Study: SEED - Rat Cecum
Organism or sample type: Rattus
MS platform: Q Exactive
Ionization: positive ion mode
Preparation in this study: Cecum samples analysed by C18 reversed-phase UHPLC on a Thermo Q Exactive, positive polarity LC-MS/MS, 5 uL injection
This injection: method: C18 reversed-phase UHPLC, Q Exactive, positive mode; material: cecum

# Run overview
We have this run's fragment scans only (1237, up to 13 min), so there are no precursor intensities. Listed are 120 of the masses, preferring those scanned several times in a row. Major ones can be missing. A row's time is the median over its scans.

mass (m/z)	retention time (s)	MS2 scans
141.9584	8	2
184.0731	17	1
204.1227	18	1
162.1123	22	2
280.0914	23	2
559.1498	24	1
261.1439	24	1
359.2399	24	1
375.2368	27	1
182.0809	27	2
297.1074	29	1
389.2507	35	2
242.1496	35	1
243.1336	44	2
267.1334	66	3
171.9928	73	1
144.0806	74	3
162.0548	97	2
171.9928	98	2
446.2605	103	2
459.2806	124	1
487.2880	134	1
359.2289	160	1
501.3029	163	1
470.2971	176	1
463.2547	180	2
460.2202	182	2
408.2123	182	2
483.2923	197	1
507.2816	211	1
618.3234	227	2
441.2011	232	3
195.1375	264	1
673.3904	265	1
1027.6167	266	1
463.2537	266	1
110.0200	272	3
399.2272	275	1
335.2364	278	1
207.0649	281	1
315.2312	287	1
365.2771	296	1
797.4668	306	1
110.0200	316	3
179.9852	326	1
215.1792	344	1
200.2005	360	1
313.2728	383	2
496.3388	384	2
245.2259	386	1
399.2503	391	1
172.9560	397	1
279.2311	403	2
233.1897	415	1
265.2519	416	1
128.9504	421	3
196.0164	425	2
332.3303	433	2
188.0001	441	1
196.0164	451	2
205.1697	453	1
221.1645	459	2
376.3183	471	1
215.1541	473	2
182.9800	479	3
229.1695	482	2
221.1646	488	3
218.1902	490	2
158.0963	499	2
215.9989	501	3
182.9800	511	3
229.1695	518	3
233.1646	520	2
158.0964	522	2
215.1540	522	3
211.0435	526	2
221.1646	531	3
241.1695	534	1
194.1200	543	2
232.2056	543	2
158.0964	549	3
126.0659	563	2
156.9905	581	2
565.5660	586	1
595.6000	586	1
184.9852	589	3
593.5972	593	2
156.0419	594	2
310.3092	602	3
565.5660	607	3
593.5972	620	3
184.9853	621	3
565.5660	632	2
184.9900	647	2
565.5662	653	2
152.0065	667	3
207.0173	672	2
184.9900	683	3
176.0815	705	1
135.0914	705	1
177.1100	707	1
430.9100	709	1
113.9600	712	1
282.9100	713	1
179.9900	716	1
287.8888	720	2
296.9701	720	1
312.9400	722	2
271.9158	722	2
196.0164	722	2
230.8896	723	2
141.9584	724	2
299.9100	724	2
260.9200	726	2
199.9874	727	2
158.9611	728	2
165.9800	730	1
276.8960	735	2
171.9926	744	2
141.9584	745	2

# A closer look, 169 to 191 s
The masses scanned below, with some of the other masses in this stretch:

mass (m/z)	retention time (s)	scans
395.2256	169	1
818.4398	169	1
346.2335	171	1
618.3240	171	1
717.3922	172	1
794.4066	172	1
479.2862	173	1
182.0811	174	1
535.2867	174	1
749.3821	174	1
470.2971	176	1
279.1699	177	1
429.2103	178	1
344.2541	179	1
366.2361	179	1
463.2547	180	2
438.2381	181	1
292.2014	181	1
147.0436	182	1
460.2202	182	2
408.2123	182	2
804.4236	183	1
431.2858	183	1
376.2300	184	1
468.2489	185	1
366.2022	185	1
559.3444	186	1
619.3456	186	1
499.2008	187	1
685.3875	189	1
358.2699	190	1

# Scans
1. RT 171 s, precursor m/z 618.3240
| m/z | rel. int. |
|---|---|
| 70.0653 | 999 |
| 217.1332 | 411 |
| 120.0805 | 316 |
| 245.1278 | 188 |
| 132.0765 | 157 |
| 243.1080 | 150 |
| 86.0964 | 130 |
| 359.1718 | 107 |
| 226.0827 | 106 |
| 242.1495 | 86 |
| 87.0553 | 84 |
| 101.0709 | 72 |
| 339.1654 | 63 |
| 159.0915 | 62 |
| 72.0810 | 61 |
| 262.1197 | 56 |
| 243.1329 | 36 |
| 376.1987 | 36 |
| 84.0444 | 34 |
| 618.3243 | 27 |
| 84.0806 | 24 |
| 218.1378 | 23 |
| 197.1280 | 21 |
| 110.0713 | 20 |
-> Ion C29H44N7O8+, likely [M+H]+ of C29H43N7O8; structure open. (p = 0.93). Class: Polypeptides.
Peaks:
- 70.0653: C4H8N+
- 72.0810: C4H10N+
- 86.0964: C5H12N+
- 87.0553: C3H7N2O+
- 101.0709: C4H9N2O+
- 120.0805: C8H10N+
- 132.0765: C4H10N3O2+
- 159.0915: C10H11N2+
- 217.1332: C13H17N2O+
- 242.1495: C11H20N3O3+
- 245.1278: C14H17N2O2+
- 339.1654: C15H23N4O5+
- 359.1718: C18H23N4O4+
- 618.3243: C29H44N7O8+ (precursor)

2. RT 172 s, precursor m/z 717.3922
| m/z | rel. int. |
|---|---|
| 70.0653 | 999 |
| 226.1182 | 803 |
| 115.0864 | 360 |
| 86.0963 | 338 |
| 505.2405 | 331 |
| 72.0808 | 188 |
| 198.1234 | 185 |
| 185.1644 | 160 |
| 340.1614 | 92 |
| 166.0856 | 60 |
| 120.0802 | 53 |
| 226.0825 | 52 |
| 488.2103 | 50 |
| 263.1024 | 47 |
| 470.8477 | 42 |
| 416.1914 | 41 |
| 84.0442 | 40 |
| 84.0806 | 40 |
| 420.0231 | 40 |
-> Tentative composition C34H53N8O9+. (p = 0.54).
Peaks:
- 70.0653: C4H8N+
- 72.0808: C4H10N+
- 84.0442: C4H6NO+
- 84.0806: C5H10N+
- 86.0963: C5H12N+
- 115.0864: C5H11N2O+
- 120.0802: C8H10N+
- 166.0856: C9H12NO2+
- 185.1644: C10H21N2O+
- 198.1234: C9H16N3O2+
- 226.1182: C10H16N3O3+
- 263.1024: C13H15N2O4+
- 340.1614: C14H22N5O5+
- 488.2103: C18H30N7O9+

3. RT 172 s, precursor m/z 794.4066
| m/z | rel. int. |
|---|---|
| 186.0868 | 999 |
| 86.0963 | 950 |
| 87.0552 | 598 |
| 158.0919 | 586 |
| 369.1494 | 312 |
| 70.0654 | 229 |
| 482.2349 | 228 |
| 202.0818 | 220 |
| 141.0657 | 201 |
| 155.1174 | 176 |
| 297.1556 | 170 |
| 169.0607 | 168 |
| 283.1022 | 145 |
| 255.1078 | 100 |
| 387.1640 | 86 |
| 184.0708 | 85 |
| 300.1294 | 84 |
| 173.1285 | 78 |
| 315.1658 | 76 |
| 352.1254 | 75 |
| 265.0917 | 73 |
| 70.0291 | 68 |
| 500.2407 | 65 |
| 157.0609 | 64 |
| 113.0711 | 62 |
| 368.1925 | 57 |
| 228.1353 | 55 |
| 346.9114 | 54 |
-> Low-mass fragments fit 173.1285 C8H17N2O2+, 169.0607 C7H9N2O3+, 158.0919 C6H12N3O2+, 157.0609 C6H9N2O3+, 155.1174 C8H15N2O+, 141.0657 C6H9N2O2+, 113.0711 C5H9N2O+, 87.0552 C3H7N2O+, 86.0963 C5H12N+, 70.0654 C4H8N+, 70.0291 C3H4NO+. Formula: undetermined. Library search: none.

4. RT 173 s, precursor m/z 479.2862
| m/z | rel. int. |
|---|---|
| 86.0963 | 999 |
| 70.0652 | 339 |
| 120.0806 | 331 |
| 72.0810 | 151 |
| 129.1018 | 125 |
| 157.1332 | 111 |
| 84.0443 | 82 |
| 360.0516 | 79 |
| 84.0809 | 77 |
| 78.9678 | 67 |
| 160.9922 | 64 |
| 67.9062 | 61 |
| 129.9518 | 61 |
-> Low-mass fragments fit 157.1332 C8H17N2O+, 129.1018 C6H13N2O+, 120.0806 C8H10N+, 86.0963 C5H12N+, 84.0809 C5H10N+, 84.0443 C4H6NO+, 72.0810 C4H10N+, 70.0652 C4H8N+. Formula candidates: C25H43N4OS2+, score 0.09. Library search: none.

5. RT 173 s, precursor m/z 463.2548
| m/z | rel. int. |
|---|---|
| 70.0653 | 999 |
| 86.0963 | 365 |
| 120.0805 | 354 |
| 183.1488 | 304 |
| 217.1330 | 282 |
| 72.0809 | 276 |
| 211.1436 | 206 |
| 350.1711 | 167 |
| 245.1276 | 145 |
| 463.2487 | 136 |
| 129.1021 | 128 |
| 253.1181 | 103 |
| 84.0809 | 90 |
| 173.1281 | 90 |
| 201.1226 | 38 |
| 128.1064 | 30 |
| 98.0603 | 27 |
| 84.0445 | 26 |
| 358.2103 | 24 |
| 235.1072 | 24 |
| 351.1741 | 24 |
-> Ion C23H35N4O6+, likely [M+H]+ of C23H34N4O6; structure open. (p = 0.99). Class: Polypeptides.
Chance of each structure for C23H34N4O6 [M+H]+:
- CCC(C)C(N)C(=O)N1CCCC1C(=O)NC(Cc1ccccc1)C(=O)NC(CO)C(=O)O (in silico) (0.17)
- CC(C)CC(N)C(=O)N1CCCC1C(=O)NC(Cc1ccccc1)C(=O)NC(CO)C(=O)O (in silico) (0.04)
- CCC(C)C(NC(=O)C1CCCN1C(=O)C(N)Cc1ccccc1)C(=O)NC(CO)C(=O)O (0.03)
- other (0.76)
Peaks:
- 70.0653: C4H8N+
- 72.0809: C4H10N+
- 84.0809: C5H10N+
- 86.0963: C5H12N+
- 120.0805: C8H10N+
- 129.1021: C6H13N2O+
- 173.1281: C8H17N2O2+
- 183.1488: C10H19N2O+
- 211.1436: C11H19N2O2+
- 217.1330: C13H17N2O+
- 245.1276: C14H17N2O2+
- 253.1181: C12H17N2O4+
- 350.1711: C17H24N3O5+

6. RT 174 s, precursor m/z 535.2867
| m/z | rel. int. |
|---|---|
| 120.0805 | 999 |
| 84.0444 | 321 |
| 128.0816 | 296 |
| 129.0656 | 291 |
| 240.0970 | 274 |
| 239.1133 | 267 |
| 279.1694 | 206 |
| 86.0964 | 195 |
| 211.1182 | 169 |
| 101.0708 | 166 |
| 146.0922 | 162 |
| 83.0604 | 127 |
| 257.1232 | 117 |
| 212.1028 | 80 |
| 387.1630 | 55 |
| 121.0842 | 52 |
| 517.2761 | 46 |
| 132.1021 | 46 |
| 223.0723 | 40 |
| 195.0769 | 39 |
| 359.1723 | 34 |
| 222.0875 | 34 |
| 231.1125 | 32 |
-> Ion C25H39N6O7+, likely [M+H]+ of C25H38N6O7; structure open. (p = 0.98).
Chance of each structure for C25H38N6O7 [M+H]+:
- CCC(C)C(NC(=O)C(Cc1ccccc1)NC(=O)C(CCC(N)=O)NC(=O)C(N)CCC(N)=O)C(=O)O (in silico) (0.07)
- CC(C)CC(NC(=O)C(Cc1ccccc1)NC(=O)C(CCC(N)=O)NC(=O)C(N)CCC(N)=O)C(=O)O (in silico) (0.07)
- other (0.86)
Peaks:
- 83.0604: C4H7N2+
- 84.0444: C4H6NO+
- 86.0964: C5H12N+
- 101.0708: C4H9N2O+
- 120.0805: C8H10N+
- 128.0816: C5H10N3O+
- 129.0656: C5H9N2O2+
- 132.1021: C6H14NO2+
- 146.0922: C5H12N3O2+
- 212.1028: C9H14N3O3+
- 223.0723: C11H7N6+
- 239.1133: C10H15N4O3+
- 240.0970: C10H14N3O4+
- 257.1232: C10H17N4O4+
- 279.1694: C15H23N2O3+
- 387.1630: C14H23N6O7+
- 517.2761: C25H37N6O6+ (H2O lost)

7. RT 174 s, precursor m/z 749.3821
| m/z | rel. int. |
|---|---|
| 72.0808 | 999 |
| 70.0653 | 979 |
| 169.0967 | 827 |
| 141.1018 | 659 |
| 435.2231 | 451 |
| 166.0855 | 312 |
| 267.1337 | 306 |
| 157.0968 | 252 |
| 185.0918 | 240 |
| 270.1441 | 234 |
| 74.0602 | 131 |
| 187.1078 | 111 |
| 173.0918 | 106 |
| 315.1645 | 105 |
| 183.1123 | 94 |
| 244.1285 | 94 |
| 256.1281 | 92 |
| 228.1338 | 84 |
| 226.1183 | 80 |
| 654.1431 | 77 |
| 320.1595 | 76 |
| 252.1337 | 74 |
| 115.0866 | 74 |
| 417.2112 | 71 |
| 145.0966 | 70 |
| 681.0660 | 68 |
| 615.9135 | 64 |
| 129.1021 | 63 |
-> Ion C34H53N8O11+, likely [M+H]+ of C34H52N8O11; structure open. (p = 0.88).
Peaks:
- 70.0653: C4H8N+
- 72.0808: C4H10N+
- 74.0602: C3H8NO+
- 115.0866: C5H11N2O+
- 129.1021: C6H13N2O+
- 141.1018: C7H13N2O+
- 145.0966: C6H13N2O2+
- 157.0968: C7H13N2O2+
- 166.0855: C9H12NO2+
- 169.0967: C8H13N2O2+
- 173.0918: C7H13N2O3+
- 183.1123: C9H15N2O2+
- 185.0918: C8H13N2O3+
- 187.1078: C8H15N2O3+
- 226.1183: C10H16N3O3+
- 228.1338: C10H18N3O3+
- 244.1285: C10H18N3O4+
- 252.1337: C12H18N3O3+
- 256.1281: C11H18N3O4+
- 267.1337: C13H19N2O4+
- 270.1441: C12H20N3O4+
- 315.1645: C12H27O9+
- 320.1595: C16H22N3O4+

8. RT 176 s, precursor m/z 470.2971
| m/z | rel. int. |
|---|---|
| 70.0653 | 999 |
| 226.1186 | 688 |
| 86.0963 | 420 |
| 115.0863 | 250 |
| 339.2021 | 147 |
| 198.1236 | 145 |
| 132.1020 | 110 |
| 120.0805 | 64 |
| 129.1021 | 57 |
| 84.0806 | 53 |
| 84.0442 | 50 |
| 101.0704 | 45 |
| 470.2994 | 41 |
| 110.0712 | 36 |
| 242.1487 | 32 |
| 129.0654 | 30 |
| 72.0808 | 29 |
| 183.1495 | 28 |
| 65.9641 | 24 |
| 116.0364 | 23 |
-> Ion C22H40N5O6+, likely [M+H]+ of C22H39N5O6; structure open. (p = 0.95).
Peaks:
- 70.0653: C4H8N+
- 84.0442: C4H6NO+
- 84.0806: C5H10N+
- 86.0963: C5H12N+
- 101.0704: C4H9N2O+
- 115.0863: C5H11N2O+
- 120.0805: C8H10N+
- 129.1021: C6H13N2O+
- 132.1020: C6H14NO2+
- 198.1236: C9H16N3O2+
- 226.1186: C10H16N3O3+
- 339.2021: C16H27N4O4+
- 470.2994: C22H40N5O6+ (precursor)

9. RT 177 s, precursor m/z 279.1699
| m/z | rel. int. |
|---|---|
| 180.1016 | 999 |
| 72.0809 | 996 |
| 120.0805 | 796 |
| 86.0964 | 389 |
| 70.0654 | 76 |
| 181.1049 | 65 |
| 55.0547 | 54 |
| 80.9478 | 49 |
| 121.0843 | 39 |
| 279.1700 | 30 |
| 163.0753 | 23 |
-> The ion is C15H23N2O3+. (p = 1.00). Class: Carboxylic acids and derivatives.
Peaks:
- 55.0547: C4H7+
- 70.0654: C4H8N+
- 72.0809: C4H10N+
- 86.0964: C5H12N+
- 120.0805: C8H10N+
- 180.1016: C10H14NO2+ (C5H9NO lost)
- 279.1700: C15H23N2O3+ (precursor)

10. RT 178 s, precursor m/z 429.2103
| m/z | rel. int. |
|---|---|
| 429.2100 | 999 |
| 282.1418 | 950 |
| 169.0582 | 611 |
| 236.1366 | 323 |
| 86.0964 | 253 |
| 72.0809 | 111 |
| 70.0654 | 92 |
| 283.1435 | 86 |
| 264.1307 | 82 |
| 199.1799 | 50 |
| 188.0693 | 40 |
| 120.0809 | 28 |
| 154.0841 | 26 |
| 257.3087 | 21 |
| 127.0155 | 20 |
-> Ion C20H30N4NaO5+, likely [M+Na]+ of C20H30N4O5; structure open. (p = 0.93).
Peaks:
- 70.0654: C4H8N+
- 72.0809: C4H10N+
- 86.0964: C5H12N+
- 169.0582: C5H10N2NaO3+
- 199.1799: C11H23N2O+
- 236.1366: C10H19N3NaO2+
- 264.1307: C11H19N3NaO3+
- 282.1418: C11H21N3NaO4+
- 429.2100: C20H30N4NaO5+ (precursor)

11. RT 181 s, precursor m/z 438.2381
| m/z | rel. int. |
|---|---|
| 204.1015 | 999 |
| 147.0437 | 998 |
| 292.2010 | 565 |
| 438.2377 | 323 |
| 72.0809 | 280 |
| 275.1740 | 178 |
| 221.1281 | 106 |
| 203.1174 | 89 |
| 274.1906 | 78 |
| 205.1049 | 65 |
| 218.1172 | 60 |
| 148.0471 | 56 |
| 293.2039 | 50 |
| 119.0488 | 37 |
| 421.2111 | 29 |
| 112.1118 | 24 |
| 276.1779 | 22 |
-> Level 2: Dicoumaroyl Spermidine | C25H31N3O4 | [M+H]+ | O=C(C=Cc1ccc(O)cc1)NCCCCNCCCNC(=O)C=Cc1ccc(O)cc1.
Peaks:
- 72.0809: C4H10N+
- 119.0488: C8H7O+ (piece *C=Cc1ccc(O)cc1)
- 147.0437: C9H7O2+ coumaroyl acylium
- 203.1174: C12H15N2O+
- 204.1015: C12H14NO2+ (piece *CCCNC(=O)C=Cc1ccc(O)cc1)
- 221.1281: C12H17N2O2+ (piece *NCCCNC(=O)C=Cc1ccc(O)cc1)
- 274.1906: C16H24N3O+
- 275.1740: C16H23N2O2+
- 292.2010: C16H26N3O2+
- 421.2111: C25H29N2O4+ (NH3 lost)
- 438.2377: C25H32N3O4+ (precursor)

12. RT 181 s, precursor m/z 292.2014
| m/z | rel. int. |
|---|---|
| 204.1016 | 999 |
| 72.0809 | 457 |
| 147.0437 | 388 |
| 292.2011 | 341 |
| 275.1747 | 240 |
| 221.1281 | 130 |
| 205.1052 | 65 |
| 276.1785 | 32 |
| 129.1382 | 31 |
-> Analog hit: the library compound | NCCCCNCCCNC(=O)C=Cc1ccccc1 | [M+H]+ | delta +15.9949 | +O. Likely C16H25N3O2, observed as [M+H]+. Most simply an extra oxygen (hydroxylated or oxidized form), position undetermined.
Peaks:
- 72.0809: C4H10N+
- 147.0437: C9H7O2+
- 204.1016: C12H14NO2+ (C4H12N2 lost)
- 221.1281: C12H17N2O2+ (C4H9N lost)
- 275.1747: C16H23N2O2+ (NH3 lost)
- 292.2011: C16H26N3O2+ (precursor)

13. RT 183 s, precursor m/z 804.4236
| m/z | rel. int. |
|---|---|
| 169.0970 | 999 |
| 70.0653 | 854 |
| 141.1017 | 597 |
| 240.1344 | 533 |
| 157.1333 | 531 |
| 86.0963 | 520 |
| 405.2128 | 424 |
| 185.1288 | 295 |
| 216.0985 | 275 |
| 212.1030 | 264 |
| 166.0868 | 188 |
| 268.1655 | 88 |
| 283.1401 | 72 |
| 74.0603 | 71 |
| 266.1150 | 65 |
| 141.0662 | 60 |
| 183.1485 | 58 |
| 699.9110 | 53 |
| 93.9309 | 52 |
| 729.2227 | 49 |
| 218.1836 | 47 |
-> Ion C37H58N9O11+, likely [M+H]+ of C37H57N9O11; structure open. (p = 0.84).
Peaks:
- 70.0653: C4H8N+
- 74.0603: C3H8NO+
- 86.0963: C5H12N+
- 141.0662: C6H9N2O2+
- 141.1017: C7H13N2O+
- 157.1333: C8H17N2O+
- 166.0868: C9H12NO2+
- 169.0970: C8H13N2O2+
- 183.1485: C10H19N2O+
- 185.1288: C9H17N2O2+
- 212.1030: C9H14N3O3+
- 240.1344: C11H18N3O3+
- 266.1150: C13H12N7+
- 268.1655: C13H22N3O3+

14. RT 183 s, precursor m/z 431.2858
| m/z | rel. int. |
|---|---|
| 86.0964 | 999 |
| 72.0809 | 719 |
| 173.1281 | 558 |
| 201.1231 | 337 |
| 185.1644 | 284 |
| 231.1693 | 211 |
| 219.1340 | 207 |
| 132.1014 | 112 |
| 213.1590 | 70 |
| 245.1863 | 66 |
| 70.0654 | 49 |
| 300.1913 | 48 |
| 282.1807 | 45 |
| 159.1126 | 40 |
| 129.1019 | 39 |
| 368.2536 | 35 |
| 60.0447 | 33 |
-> Ion C20H39N4O6+, likely [M+H]+ of C20H38N4O6; structure open. (p = 0.96).
Peaks:
- 70.0654: C4H8N+
- 72.0809: C4H10N+
- 86.0964: C5H12N+
- 132.1014: C6H14NO2+
- 159.1126: C7H15N2O2+
- 173.1281: C8H17N2O2+
- 185.1644: C10H21N2O+
- 201.1231: C9H17N2O3+
- 213.1590: C11H21N2O2+
- 219.1340: C9H19N2O4+
- 231.1693: C11H23N2O3+
- 245.1863: C12H25N2O3+
- 282.1807: C14H24N3O3+
- 300.1913: C14H26N3O4+

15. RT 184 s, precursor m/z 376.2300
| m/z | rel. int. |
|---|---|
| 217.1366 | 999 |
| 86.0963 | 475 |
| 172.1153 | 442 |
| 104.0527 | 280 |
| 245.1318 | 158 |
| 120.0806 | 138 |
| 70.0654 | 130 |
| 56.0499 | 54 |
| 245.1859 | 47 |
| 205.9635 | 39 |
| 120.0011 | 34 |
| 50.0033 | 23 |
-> Low-mass fragments fit 120.0806 C8H10N+, 86.0963 C5H12N+, 70.0654 C4H8N+, 56.0499 C3H6N+. Formula: undetermined. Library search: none.

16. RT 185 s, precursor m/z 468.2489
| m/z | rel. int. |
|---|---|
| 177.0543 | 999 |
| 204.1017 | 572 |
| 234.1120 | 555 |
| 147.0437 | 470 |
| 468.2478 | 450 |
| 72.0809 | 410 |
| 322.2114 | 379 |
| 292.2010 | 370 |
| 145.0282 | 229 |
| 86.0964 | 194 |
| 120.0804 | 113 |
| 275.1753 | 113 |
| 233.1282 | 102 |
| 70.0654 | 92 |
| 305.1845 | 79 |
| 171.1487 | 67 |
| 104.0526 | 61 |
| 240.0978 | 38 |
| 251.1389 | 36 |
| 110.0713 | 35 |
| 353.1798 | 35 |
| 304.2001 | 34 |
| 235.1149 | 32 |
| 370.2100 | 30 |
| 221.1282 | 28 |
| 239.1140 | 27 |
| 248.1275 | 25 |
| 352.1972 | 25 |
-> Ion C26H34N3O5+, likely [M+H]+ of C26H33N3O5; structure open. (p = 0.96).
Chance of each structure for C26H33N3O5 [M+H]+:
- COc1cc(C=CC(=O)NCCCN(CCCCN)C(=O)C=Cc2ccc(O)cc2)ccc1O (0.22)
- COc1cc(C=CC(=O)N(CCCCN)CCCNC(=O)C=Cc2ccc(O)cc2)ccc1O (0.21)
- COc1cc(C=CC(=O)N(CCCN)CCCCNC(=O)C=Cc2ccc(O)cc2)ccc1O (0.05)
- COc1cc(C=CC(=O)NCCCCNCCCNC(=O)C=Cc2ccc(O)cc2)ccc1O (0.03)
- other (0.49)
Peaks:
- 70.0654: C4H8N+
- 72.0809: C4H10N+
- 86.0964: C5H12N+
- 120.0804: C8H10N+
- 145.0282: C9H5O2+
- 147.0437: C9H7O2+
- 171.1487: C9H19N2O+
- 177.0543: C10H9O3+
- 204.1017: C12H14NO2+
- 233.1282: C13H17N2O2+
- 234.1120: C13H16NO3+
- 275.1753: C16H23N2O2+
- 292.2010: C16H26N3O2+
- 305.1845: C17H25N2O3+
- 322.2114: C17H28N3O3+
- 468.2478: C26H34N3O5+ (precursor)

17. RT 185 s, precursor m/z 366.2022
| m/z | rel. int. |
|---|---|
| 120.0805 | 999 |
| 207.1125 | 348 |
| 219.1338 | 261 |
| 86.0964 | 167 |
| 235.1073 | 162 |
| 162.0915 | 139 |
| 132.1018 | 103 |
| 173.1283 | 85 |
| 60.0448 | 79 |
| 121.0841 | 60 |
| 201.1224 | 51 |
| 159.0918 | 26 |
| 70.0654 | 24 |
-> Ion C18H28N3O5+, likely [M+H]+ of C18H27N3O5; structure open. (p = 1.00).
Peaks:
- 60.0448: C2H6NO+
- 86.0964: C5H12N+
- 120.0805: C8H10N+
- 132.1018: C6H14NO2+
- 162.0915: C10H12NO+
- 173.1283: C8H17N2O2+
- 201.1224: C9H17N2O3+
- 207.1125: C11H15N2O2+
- 219.1338: C9H19N2O4+
- 235.1073: C12H15N2O3+

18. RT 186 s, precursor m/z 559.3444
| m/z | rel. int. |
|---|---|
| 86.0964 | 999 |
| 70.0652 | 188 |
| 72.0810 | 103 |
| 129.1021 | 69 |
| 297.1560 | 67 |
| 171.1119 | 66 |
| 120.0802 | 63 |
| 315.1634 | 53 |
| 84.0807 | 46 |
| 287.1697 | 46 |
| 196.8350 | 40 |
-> Ion C25H47N6O8+, likely [M+H]+ of C25H46N6O8; structure open. This scan alone may not settle the call. (p = 0.84).
Peaks:
- 70.0652: C4H8N+
- 72.0810: C4H10N+
- 84.0807: C5H10N+
- 86.0964: C5H12N+
- 120.0802: C8H10N+
- 129.1021: C6H13N2O+
- 171.1119: C8H15N2O2+
- 297.1560: C13H21N4O4+

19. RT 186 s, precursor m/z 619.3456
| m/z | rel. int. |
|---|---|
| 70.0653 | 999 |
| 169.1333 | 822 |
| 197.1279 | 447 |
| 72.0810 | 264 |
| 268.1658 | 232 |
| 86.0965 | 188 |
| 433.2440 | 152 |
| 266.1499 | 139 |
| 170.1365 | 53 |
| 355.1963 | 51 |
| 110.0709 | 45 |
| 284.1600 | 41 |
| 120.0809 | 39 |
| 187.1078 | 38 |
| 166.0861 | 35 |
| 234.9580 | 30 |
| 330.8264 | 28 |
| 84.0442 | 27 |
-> Low-mass fragments fit 169.1333 C9H17N2O+, 86.0965 C5H12N+, 72.0810 C4H10N+, 70.0653 C4H8N+. Formula: undetermined. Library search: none.

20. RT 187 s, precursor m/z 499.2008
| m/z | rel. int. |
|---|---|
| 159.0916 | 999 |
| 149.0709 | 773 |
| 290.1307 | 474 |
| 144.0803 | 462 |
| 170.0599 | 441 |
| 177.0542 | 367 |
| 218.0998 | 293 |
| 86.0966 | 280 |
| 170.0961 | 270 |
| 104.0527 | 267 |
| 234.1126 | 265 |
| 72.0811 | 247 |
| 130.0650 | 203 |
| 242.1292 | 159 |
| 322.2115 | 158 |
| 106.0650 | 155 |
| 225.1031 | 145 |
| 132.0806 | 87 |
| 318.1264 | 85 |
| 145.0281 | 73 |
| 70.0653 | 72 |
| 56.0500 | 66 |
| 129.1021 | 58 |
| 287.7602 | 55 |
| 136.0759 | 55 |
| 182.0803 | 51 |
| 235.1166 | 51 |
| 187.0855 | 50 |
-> Tentative composition C25H31N4O5S+. (p = 0.56).
Chance of each structure for C25H30N4O5S [M+H]+:
- CSCCC(N)C(=O)NC(Cc1c[nH]c2ccccc12)C(=O)NC(Cc1ccc(O)cc1)C(=O)O (0.23)
- CSCCC(NC(=O)C(N)Cc1c[nH]c2ccccc12)C(=O)NC(Cc1ccc(O)cc1)C(=O)O (0.13)
- CSCCC(NC(=O)C(Cc1c[nH]c2ccccc12)NC(=O)C(N)Cc1ccc(O)cc1)C(=O)O (0.04)
- other (0.60)
Peaks:
- 56.0500: C3H6N+
- 70.0653: C4H8N+
- 72.0811: C4H10N+
- 86.0966: C5H12N+
- 104.0527: C4H10NS+
- 106.0650: C7H8N+
- 129.1021: C6H13N2O+
- 130.0650: C9H8N+
- 132.0806: C9H10N+
- 136.0759: C8H10NO+
- 144.0803: C10H10N+
- 145.0281: C9H5O2+
- 149.0709: C8H9N2O+
- 159.0916: C10H11N2+
- 170.0961: C12H12N+
- 177.0542: C10H9O3+
- 182.0803: C9H12NO3+
- 187.0855: C11H11N2O+
- 218.0998: C13H16NS+
- 234.1126: C13H16NO3+
- 242.1292: C14H16N3O+
- 290.1307: C15H20N3OS+

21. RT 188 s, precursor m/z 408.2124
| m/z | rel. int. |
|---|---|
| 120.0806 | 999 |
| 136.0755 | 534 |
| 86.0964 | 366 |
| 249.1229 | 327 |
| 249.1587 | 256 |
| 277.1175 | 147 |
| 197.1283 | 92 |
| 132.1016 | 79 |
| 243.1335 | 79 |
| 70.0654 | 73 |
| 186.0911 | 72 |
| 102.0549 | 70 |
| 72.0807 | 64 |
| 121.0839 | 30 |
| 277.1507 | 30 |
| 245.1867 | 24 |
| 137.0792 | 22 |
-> Ion C20H30N3O6+, likely [M+H]+ of C20H29N3O6; structure open. (p = 0.98).
Chance of each structure for C20H29N3O6 [M+H]+:
- Glu-Leu-Phe, CC(C)CC(NC(=O)C(N)CCC(=O)O)C(=O)NC(Cc1ccccc1)C(=O)O (0.08)
- Glu-Ile-Phe, CCC(C)C(NC(=O)C(N)CCC(=O)O)C(=O)NC(Cc1ccccc1)C(=O)O (0.03)
- other (0.89)
Peaks:
- 70.0654: C4H8N+
- 72.0807: C4H10N+
- 86.0964: C5H12N+
- 102.0549: C4H8NO2+
- 120.0806: C8H10N+
- 132.1016: C6H14NO2+
- 136.0755: C8H10NO+
- 186.0911: C12H12NO+
- 197.1283: C10H17N2O2+
- 243.1335: C11H19N2O4+
- 249.1229: C13H17N2O3+
- 249.1587: C14H21N2O2+
- 277.1175: C14H17N2O4+

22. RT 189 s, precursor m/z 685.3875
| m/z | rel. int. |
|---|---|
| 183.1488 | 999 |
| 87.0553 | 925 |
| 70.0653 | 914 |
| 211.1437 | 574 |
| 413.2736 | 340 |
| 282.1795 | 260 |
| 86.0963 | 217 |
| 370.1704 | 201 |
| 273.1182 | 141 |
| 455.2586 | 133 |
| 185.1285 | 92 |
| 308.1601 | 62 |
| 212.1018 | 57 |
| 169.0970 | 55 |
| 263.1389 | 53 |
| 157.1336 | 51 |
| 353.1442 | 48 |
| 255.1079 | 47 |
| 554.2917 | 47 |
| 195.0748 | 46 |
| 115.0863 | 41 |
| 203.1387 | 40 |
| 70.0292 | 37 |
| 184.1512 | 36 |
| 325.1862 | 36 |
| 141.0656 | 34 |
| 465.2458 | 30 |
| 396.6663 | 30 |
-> Low-mass fragments fit 169.0970 C8H13N2O2+, 157.1336 C8H17N2O+, 87.0553 C3H7N2O+, 86.0963 C5H12N+, 70.0653 C4H8N+. Formula: undetermined. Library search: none.

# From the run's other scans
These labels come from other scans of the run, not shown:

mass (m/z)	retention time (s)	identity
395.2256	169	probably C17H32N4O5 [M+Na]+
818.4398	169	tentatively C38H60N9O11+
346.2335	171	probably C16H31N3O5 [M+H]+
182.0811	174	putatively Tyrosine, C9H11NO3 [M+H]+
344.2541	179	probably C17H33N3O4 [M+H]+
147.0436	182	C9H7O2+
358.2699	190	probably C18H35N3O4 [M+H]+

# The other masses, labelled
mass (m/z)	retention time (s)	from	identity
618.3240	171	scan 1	probably C29H43N7O8 [M+H]+
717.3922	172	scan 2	tentatively C34H53N8O9+
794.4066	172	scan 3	no label
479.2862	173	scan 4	no label
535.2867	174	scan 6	probably C25H38N6O7 [M+H]+
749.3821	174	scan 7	probably C34H52N8O11 [M+H]+
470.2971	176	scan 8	probably C22H39N5O6 [M+H]+
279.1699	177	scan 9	C15H23N2O3+
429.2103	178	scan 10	probably C20H30N4O5 [M+Na]+
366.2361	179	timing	probably [M+Na]+ of the molecule that gives 344.2541 (C17H33N3O4)
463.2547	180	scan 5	probably C23H34N4O6 [M+H]+
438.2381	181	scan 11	putatively Dicoumaroyl Spermidine, C25H31N3O4 [M+H]+
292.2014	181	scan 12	probably C16H25N3O2 [M+H]+
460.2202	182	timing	probably [M+Na]+ of the molecule that gives 438.2381 (putatively Dicoumaroyl Spermidine)
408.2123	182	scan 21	probably C20H29N3O6 [M+H]+
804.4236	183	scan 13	probably C37H57N9O11 [M+H]+
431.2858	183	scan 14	probably C20H38N4O6 [M+H]+
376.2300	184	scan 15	no label
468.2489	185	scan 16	probably C26H33N3O5 [M+H]+
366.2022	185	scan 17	probably C18H27N3O5 [M+H]+
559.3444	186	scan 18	probably C25H46N6O8 [M+H]+
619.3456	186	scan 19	no label
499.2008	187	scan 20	tentatively C25H31N4O5S+
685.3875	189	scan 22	no label

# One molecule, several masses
- At 179 s, 2 masses probably come from one molecule, C17H33N3O4: 344.2541 [M+H]+ and 366.2361 [M+Na]+.
- At 181 s, 2 masses probably come from one molecule, putatively Dicoumaroyl Spermidine (C25H31N3O4): 438.2381 [M+H]+ and 460.2202 [M+Na]+.